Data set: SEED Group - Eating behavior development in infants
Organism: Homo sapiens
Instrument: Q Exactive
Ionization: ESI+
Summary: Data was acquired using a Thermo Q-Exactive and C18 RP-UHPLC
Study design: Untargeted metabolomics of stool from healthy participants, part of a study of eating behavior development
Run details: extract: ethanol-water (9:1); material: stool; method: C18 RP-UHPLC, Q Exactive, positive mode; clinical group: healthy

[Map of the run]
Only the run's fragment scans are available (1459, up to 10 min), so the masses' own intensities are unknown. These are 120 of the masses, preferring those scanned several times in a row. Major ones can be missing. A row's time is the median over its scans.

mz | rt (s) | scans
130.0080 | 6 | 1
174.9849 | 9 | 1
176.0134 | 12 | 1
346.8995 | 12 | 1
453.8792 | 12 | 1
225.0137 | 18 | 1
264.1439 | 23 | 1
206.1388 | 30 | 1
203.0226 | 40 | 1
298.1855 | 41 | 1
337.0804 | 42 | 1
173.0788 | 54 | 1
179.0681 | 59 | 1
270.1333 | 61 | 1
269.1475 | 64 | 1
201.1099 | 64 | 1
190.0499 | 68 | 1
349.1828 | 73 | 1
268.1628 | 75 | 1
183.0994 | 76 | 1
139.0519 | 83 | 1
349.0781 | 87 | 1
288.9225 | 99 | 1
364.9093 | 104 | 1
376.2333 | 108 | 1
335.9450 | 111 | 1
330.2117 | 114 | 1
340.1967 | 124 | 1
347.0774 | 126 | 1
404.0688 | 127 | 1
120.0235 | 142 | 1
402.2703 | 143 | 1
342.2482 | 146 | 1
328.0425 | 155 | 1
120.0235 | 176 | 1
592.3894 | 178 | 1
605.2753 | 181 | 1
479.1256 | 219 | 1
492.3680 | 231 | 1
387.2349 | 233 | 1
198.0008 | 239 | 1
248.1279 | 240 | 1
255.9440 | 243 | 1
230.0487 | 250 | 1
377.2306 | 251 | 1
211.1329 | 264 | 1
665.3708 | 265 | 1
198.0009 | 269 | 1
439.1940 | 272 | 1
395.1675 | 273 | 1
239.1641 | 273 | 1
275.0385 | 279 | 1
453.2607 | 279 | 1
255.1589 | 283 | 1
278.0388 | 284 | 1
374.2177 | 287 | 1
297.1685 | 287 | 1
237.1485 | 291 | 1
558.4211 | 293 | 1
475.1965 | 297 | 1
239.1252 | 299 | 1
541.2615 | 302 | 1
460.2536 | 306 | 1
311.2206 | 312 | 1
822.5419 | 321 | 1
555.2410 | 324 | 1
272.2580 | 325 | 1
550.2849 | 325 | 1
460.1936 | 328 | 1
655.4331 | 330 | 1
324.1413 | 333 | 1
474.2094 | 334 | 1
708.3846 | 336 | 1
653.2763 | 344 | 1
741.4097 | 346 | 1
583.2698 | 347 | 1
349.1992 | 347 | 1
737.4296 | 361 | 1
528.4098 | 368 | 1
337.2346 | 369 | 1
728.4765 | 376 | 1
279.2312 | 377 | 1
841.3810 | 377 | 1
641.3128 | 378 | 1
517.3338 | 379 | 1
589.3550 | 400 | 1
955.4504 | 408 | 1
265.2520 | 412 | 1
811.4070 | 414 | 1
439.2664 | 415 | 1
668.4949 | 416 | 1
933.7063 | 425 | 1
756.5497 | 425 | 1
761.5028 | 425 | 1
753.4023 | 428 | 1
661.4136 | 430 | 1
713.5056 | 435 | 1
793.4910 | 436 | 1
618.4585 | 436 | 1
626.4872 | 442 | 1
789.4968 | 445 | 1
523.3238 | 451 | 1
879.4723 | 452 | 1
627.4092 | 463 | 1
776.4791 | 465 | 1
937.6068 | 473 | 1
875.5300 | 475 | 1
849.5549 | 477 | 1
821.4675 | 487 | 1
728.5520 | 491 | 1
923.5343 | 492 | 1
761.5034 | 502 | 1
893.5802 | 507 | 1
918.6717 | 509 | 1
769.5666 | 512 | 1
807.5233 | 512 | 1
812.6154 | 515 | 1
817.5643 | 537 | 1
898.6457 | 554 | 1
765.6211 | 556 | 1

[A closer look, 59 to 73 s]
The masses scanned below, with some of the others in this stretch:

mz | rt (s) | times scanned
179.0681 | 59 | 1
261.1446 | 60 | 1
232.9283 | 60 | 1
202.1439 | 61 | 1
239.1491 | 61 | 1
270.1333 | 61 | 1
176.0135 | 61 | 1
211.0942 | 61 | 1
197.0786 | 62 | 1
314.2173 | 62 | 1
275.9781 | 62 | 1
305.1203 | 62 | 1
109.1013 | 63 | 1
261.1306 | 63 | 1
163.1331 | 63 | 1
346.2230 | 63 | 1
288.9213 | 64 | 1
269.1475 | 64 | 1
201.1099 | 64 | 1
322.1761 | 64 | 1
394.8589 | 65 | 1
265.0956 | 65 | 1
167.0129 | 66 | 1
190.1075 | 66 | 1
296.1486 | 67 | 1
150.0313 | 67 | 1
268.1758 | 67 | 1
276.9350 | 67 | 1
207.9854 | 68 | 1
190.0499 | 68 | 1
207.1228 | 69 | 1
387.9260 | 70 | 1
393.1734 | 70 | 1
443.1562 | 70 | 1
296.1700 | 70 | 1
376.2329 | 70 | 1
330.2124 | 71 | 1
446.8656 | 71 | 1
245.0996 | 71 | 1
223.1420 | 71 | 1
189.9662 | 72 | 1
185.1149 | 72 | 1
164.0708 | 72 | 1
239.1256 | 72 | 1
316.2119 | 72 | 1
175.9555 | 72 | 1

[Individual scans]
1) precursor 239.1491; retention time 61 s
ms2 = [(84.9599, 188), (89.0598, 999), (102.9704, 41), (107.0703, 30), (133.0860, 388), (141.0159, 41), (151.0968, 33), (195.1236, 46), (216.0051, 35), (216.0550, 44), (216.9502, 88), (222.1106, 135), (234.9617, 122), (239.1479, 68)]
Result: Likely pentaethylene glycol, OCCOCCOCCOCCOCCO (C10H22O6, [M+H]+). Confidence 0.86. Class: Organooxygen compounds.
Ranked candidates for C10H22O6 [M+H]+:
  pentaethylene glycol, OCCOCCOCCOCCOCCO (86%)
  other (14%)

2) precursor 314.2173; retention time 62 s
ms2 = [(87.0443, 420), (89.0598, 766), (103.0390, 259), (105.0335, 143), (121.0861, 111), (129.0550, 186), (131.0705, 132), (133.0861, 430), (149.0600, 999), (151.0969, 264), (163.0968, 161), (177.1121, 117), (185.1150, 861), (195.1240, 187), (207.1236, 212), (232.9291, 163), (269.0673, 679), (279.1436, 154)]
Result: Best ion formula, uncertain: C13H32NO7+. The call may need more than this one scan. Confidence 0.68.
Ranked candidates for C13H28O7 [M+NH4]+:
  hexaethylene glycol monomethyl ether, COCCOCCOCCOCCOCCOCCO (21%)
  OCCCOCCOCCOCCOCCOCCO (4%)
  other (75%)

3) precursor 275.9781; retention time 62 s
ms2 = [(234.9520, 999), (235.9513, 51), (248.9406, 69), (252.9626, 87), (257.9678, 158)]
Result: Likely inorganic or metal-containing ion. Confidence 0.80.

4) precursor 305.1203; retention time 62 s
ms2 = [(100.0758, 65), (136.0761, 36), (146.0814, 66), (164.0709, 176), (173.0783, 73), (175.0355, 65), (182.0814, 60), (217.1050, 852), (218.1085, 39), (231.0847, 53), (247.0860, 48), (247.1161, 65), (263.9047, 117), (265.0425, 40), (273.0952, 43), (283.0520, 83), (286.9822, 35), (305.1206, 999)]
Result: Fragments with one fitting formula: 146.0814 C6H12NO3+, 100.0758 C5H10NO+.

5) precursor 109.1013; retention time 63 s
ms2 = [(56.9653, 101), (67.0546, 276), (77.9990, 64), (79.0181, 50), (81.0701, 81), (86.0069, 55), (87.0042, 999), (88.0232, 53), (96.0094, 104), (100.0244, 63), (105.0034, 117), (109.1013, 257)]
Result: Composition C8H13+; not identified further. This scan alone may not settle the call. Some main peaks are unassigned, so the spectrum may be mixed.

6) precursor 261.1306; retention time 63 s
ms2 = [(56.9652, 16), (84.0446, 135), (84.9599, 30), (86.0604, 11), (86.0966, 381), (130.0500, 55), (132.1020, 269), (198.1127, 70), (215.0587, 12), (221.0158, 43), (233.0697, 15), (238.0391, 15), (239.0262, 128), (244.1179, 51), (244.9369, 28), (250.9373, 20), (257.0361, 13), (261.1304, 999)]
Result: Elutes with scan 1, and together they fit one molecule, C10H22O6, as [M+H]+ there and [M+Na]+ here. From this scan alone: Fragments with one fitting formula: 132.1020 C6H14NO2+, 86.0966 C5H12N+, 84.0446 C4H6NO+. Possible markers: 86.0966 (leucine or isoleucine immonium), 84.0446 (glutamate or glutamine fragment).

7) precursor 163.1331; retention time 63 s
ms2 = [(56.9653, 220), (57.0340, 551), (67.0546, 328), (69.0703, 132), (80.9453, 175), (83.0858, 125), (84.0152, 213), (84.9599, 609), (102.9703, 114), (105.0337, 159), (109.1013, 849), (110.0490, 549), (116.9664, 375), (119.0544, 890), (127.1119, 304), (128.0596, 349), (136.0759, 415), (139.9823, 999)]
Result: Assigned product ions: 127.1119 C8H15O+, 109.1013 C8H13+, 83.0858 C6H11+, 69.0703 C5H9+, 67.0546 C5H7+, 57.0340 C3H5O+. C8H19O3+; most likely C8H18O3 as [M+H]+. No structure assigned. Some main peaks are unassigned, so the spectrum may be mixed.

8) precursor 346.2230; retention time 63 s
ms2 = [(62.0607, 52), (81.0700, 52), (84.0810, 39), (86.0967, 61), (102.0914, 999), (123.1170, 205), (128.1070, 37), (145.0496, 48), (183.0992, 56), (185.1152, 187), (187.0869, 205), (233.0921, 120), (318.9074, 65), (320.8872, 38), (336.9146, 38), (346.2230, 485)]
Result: Peaks explained: 145.0496 C6H9O4+, 123.1170 C9H15+, 102.0914 C5H12NO+, 86.0967 C5H12N+, 81.0700 C6H9+, 62.0607 C2H8NO+. C17H32NO6+; most likely C17H31NO6 as [M+H]+. No structure assigned. Confidence 0.94.
Ranked candidates for C17H31NO6 [M+H]+:
  CC1(C)CC(OC(=O)CCC(=O)OCCO)CC(C)(C)N1CCO (in silico) (16%)
  CC1(C)CC(OCCOC(=O)CCC(=O)O)CC(C)(C)N1CCO (in silico) (5%)
  other (79%)

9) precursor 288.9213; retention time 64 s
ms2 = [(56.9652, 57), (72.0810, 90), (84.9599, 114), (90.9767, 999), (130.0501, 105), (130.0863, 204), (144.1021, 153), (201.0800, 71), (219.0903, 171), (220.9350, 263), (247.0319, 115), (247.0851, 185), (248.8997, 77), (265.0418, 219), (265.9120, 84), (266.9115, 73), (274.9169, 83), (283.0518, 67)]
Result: Likely inorganic or metal-containing ion. This scan alone may not settle the call. Confidence 0.78.

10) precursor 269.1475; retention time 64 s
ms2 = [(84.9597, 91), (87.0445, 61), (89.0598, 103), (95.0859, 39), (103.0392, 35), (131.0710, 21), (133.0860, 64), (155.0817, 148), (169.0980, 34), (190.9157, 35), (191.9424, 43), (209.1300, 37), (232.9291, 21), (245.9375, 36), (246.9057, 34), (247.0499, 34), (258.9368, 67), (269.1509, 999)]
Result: Fragments with one fitting formula: 131.0710 C6H11O3+, 103.0392 C4H7O3+, 95.0859 C7H11+, 89.0598 C4H9O2+, 87.0445 C4H7O2+. Possible markers: 89.0598 (polyethylene glycol unit).

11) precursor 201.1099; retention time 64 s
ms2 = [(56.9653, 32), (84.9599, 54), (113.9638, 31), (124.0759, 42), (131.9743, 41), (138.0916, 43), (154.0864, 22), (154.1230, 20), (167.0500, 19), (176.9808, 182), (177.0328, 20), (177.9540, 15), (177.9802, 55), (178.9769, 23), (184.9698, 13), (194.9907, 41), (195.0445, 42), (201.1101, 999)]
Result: Best ion formula, uncertain: C13H14NO+. The selected precursor is its M+1 isotope peak.

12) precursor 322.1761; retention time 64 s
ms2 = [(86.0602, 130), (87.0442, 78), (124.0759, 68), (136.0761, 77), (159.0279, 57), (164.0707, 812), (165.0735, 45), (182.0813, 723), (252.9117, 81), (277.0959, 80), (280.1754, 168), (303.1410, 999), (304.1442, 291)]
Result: Best ion formula, uncertain: C16H24N3O4+. This scan alone may not settle the call. Confidence 0.77.

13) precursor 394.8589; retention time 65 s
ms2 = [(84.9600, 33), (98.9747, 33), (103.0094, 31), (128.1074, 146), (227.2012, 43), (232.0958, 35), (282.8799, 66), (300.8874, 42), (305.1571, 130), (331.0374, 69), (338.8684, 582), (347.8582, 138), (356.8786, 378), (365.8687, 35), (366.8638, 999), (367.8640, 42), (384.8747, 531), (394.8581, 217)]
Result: Likely inorganic or metal-containing ion. Confidence 0.80.

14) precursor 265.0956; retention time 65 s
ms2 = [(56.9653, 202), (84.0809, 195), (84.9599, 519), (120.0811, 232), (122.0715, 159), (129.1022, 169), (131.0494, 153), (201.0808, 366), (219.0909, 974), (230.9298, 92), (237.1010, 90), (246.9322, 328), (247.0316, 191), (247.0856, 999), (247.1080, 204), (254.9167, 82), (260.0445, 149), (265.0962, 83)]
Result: Mass differences fit H2O to 247.0856, CH2O2 to 219.0909, CH2O2 + H2O to 201.0808. Fragments with one fitting formula: 120.0811 C8H10N+, 84.0809 C5H10N+. Possible markers: 120.0811 (phenylalanine immonium), 84.0809 (lysine or pipecolate immonium).

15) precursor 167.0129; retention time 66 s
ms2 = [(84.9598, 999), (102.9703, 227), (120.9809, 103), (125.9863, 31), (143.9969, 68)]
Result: Likely inorganic or metal-containing ion. Confidence 0.80.

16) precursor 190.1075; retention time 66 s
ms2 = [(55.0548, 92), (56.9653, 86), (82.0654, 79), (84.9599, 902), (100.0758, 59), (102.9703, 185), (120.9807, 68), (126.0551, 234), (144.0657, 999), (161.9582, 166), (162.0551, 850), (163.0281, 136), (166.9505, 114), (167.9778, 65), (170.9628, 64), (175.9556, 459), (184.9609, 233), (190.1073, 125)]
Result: Composition C8H16NO4+; not identified further. Some main peaks are unassigned, so the spectrum may be mixed.

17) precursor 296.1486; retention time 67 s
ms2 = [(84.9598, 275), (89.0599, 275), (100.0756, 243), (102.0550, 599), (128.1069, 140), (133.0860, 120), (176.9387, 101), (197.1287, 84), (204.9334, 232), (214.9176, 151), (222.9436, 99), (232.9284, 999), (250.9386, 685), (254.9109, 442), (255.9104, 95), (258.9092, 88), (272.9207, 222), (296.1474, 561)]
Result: Fragments with one fitting formula: 102.0550 C4H8NO2+, 89.0599 C4H9O2+. Possible markers: 89.0599 (polyethylene glycol unit).

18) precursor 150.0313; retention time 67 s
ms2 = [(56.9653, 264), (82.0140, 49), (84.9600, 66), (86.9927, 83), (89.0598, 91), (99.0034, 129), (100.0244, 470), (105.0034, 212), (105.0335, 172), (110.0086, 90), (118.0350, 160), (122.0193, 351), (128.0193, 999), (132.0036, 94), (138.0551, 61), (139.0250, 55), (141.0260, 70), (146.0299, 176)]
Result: Fragments with one fitting formula: 89.0598 C4H9O2+.

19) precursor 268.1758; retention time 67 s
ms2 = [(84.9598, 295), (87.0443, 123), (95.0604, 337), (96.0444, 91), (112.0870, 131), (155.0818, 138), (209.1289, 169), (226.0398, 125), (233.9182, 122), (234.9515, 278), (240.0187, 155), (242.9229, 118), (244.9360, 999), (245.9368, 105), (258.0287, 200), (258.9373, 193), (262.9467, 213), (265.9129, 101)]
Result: Fragments with one fitting formula: 95.0604 C5H7N2+.

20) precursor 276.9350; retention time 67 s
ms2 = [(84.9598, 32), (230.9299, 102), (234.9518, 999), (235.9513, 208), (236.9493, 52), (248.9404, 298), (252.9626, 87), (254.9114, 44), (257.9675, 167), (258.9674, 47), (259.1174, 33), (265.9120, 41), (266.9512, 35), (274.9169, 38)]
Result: Likely inorganic or metal-containing ion. Confidence 0.80.

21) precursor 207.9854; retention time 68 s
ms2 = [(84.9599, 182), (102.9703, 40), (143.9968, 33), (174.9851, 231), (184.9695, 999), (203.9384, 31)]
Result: Likely inorganic or metal-containing ion. Confidence 0.80.

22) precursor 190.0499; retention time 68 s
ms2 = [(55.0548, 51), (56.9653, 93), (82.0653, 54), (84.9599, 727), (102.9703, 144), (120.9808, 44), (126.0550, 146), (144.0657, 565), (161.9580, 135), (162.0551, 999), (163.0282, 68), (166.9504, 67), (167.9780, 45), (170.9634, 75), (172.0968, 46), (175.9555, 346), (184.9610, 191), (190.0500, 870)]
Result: Tentatively Kynurenic acid, O=C(O)c1cc(=O)c2ccccc2[nH]1 (C10H7NO3, [M+H]+). Some main peaks are unassigned, so the spectrum may be mixed.

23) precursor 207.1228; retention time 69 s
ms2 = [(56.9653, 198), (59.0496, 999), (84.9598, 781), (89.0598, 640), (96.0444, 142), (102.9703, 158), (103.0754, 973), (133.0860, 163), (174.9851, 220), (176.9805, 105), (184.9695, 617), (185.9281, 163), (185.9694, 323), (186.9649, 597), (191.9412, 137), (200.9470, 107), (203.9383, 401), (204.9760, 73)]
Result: Assigned ions: 103.0754 C5H11O2+, 89.0598 C4H9O2+, 59.0496 C3H7O+. C9H19O5+; most likely C9H18O5 as [M+H]+. No structure assigned. Some main peaks are unassigned, so the spectrum may be mixed.

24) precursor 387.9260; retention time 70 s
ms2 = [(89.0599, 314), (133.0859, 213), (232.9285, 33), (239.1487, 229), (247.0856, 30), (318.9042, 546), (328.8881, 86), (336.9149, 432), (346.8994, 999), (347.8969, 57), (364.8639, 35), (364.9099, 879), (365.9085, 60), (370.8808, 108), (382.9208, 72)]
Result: Likely inorganic or metal-containing ion. Confidence 0.80.

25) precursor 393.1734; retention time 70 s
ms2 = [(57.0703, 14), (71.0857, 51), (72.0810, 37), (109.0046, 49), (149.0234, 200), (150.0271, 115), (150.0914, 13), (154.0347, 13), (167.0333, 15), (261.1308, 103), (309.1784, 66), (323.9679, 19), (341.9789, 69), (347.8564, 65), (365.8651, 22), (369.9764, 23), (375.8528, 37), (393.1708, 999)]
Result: Mass differences fit C5H8O4 to 261.1308. Fragments with one fitting formula: 150.0914 C9H12NO+, 72.0810 C4H10N+, 71.0857 C5H11+, 57.0703 C4H9+.

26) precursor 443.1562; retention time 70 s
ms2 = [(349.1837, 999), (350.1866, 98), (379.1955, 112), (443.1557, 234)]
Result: Best ion formula, uncertain: C19H24N4NaO7+. This ion alone may not settle the call. Some main peaks are unassigned, so the spectrum may be mixed.

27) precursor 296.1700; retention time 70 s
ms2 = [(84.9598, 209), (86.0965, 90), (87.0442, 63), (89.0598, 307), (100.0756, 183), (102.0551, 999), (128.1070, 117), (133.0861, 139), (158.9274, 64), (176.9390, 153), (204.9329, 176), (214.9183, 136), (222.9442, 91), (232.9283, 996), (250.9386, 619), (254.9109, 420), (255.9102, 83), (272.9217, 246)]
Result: Best ion formula, uncertain: C11H23N5NaO3+. This ion alone may not settle the call. Some main peaks are unassigned, so the spectrum may be mixed.

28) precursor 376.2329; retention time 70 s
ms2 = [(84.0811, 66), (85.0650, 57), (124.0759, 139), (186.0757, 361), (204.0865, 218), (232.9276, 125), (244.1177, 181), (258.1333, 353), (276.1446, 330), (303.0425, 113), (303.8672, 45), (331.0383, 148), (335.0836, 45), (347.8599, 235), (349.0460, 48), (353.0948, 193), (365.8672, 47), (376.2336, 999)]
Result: Ranked ion formulas (unconfirmed): C18H34NO7+, score 0.38. Fragments with one fitting formula: 124.0759 C7H10NO+, 85.0650 C5H9O+, 84.0811 C5H10N+. Possible markers: 84.0811 (lysine or pipecolate immonium).

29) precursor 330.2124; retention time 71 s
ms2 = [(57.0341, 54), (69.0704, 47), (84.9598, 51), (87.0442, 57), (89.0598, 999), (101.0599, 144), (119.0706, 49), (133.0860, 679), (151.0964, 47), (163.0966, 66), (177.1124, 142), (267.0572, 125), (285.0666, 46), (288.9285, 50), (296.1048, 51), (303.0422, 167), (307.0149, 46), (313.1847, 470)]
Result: Assigned product ions: 313.1847 C13H29O8+, 177.1124 C8H17O4+, 163.0966 C7H15O4+, 101.0599 C5H9O2+, 89.0598 C4H9O2+, 87.0442 C4H7O2+. C13H32NO8+; most likely C13H28O8 as [M+NH4]+. No structure assigned. Confidence 0.90. Class: Glycerolipids.
Ranked candidates for C13H28O8 [M+NH4]+:
  OCCOCCOCCOCC(O)COCCOCCO (in silico) (7%)
  OCCOCCOCCOCCOCC(O)COCCO (in silico) (4%)
  pentaerythritol ethoxylate (3/4 EO/OH), OCCOCC(COCCO)(COCCO)COCCO (3%)
  other (86%)

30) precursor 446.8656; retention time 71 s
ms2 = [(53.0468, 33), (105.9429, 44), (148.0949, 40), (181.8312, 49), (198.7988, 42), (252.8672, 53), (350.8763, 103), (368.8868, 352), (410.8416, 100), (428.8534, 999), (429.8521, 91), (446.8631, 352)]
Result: Likely inorganic or metal-containing ion. Confidence 0.80.

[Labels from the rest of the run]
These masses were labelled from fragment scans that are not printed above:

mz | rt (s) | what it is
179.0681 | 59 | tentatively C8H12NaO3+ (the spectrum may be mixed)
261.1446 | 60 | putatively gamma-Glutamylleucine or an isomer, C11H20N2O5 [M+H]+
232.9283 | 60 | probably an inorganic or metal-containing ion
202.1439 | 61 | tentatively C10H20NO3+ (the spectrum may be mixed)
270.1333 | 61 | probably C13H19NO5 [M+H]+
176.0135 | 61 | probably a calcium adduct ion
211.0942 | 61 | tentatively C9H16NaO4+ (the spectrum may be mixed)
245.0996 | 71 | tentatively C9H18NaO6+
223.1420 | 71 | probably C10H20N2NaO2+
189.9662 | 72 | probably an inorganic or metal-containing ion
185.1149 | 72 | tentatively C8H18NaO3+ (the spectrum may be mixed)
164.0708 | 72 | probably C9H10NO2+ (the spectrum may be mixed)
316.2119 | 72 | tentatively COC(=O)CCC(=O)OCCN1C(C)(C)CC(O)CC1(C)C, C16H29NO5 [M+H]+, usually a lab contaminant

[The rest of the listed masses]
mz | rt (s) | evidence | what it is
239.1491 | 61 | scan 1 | likely pentaethylene glycol, C10H22O6 [M+H]+, usually a lab contaminant
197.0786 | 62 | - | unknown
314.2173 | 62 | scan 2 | tentatively C13H32NO7+
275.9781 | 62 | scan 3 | probably an inorganic or metal-containing ion
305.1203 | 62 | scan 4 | unknown
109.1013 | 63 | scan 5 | probably C8H13+ (the spectrum may be mixed)
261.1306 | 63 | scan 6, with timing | probably [M+Na]+ of the molecule that gives 239.1491 (likely pentaethylene glycol), usually a lab contaminant
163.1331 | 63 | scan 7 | probably C8H18O3 [M+H]+ (the spectrum may be mixed)
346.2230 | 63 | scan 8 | probably C17H31NO6 [M+H]+
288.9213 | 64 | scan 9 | probably an inorganic or metal-containing ion
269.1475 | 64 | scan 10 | unknown
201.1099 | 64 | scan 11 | perhaps an isotope peak of C13H14NO+
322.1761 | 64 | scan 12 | tentatively C16H24N3O4+
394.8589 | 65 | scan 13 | probably an inorganic or metal-containing ion
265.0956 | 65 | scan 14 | unknown
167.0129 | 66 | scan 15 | probably an inorganic or metal-containing ion
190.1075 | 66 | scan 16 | probably C8H16NO4+ (the spectrum may be mixed)
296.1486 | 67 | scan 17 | unknown
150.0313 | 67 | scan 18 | unknown
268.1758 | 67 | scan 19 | unknown
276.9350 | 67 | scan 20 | probably an inorganic or metal-containing ion
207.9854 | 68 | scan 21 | probably an inorganic or metal-containing ion
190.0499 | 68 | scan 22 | tentatively Kynurenic acid, C10H7NO3 [M+H]+ (the spectrum may be mixed)
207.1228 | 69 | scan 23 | probably C9H18O5 [M+H]+ (the spectrum may be mixed)
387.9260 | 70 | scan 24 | probably an inorganic or metal-containing ion
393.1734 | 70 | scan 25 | unknown
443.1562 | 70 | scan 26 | tentatively C19H24N4NaO7+ (the spectrum may be mixed)
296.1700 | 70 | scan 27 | tentatively C11H23N5NaO3+ (the spectrum may be mixed)
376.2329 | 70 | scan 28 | unknown
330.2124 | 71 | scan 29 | probably C13H28O8 [M+NH4]+
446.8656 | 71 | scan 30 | probably an inorganic or metal-containing ion
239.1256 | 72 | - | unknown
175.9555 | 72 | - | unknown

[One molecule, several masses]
- At 61 s, 2 masses probably come from one molecule, likely pentaethylene glycol (C10H22O6), usually a lab contaminant: 239.1491 [M+H]+ and 261.1306 [M+Na]+.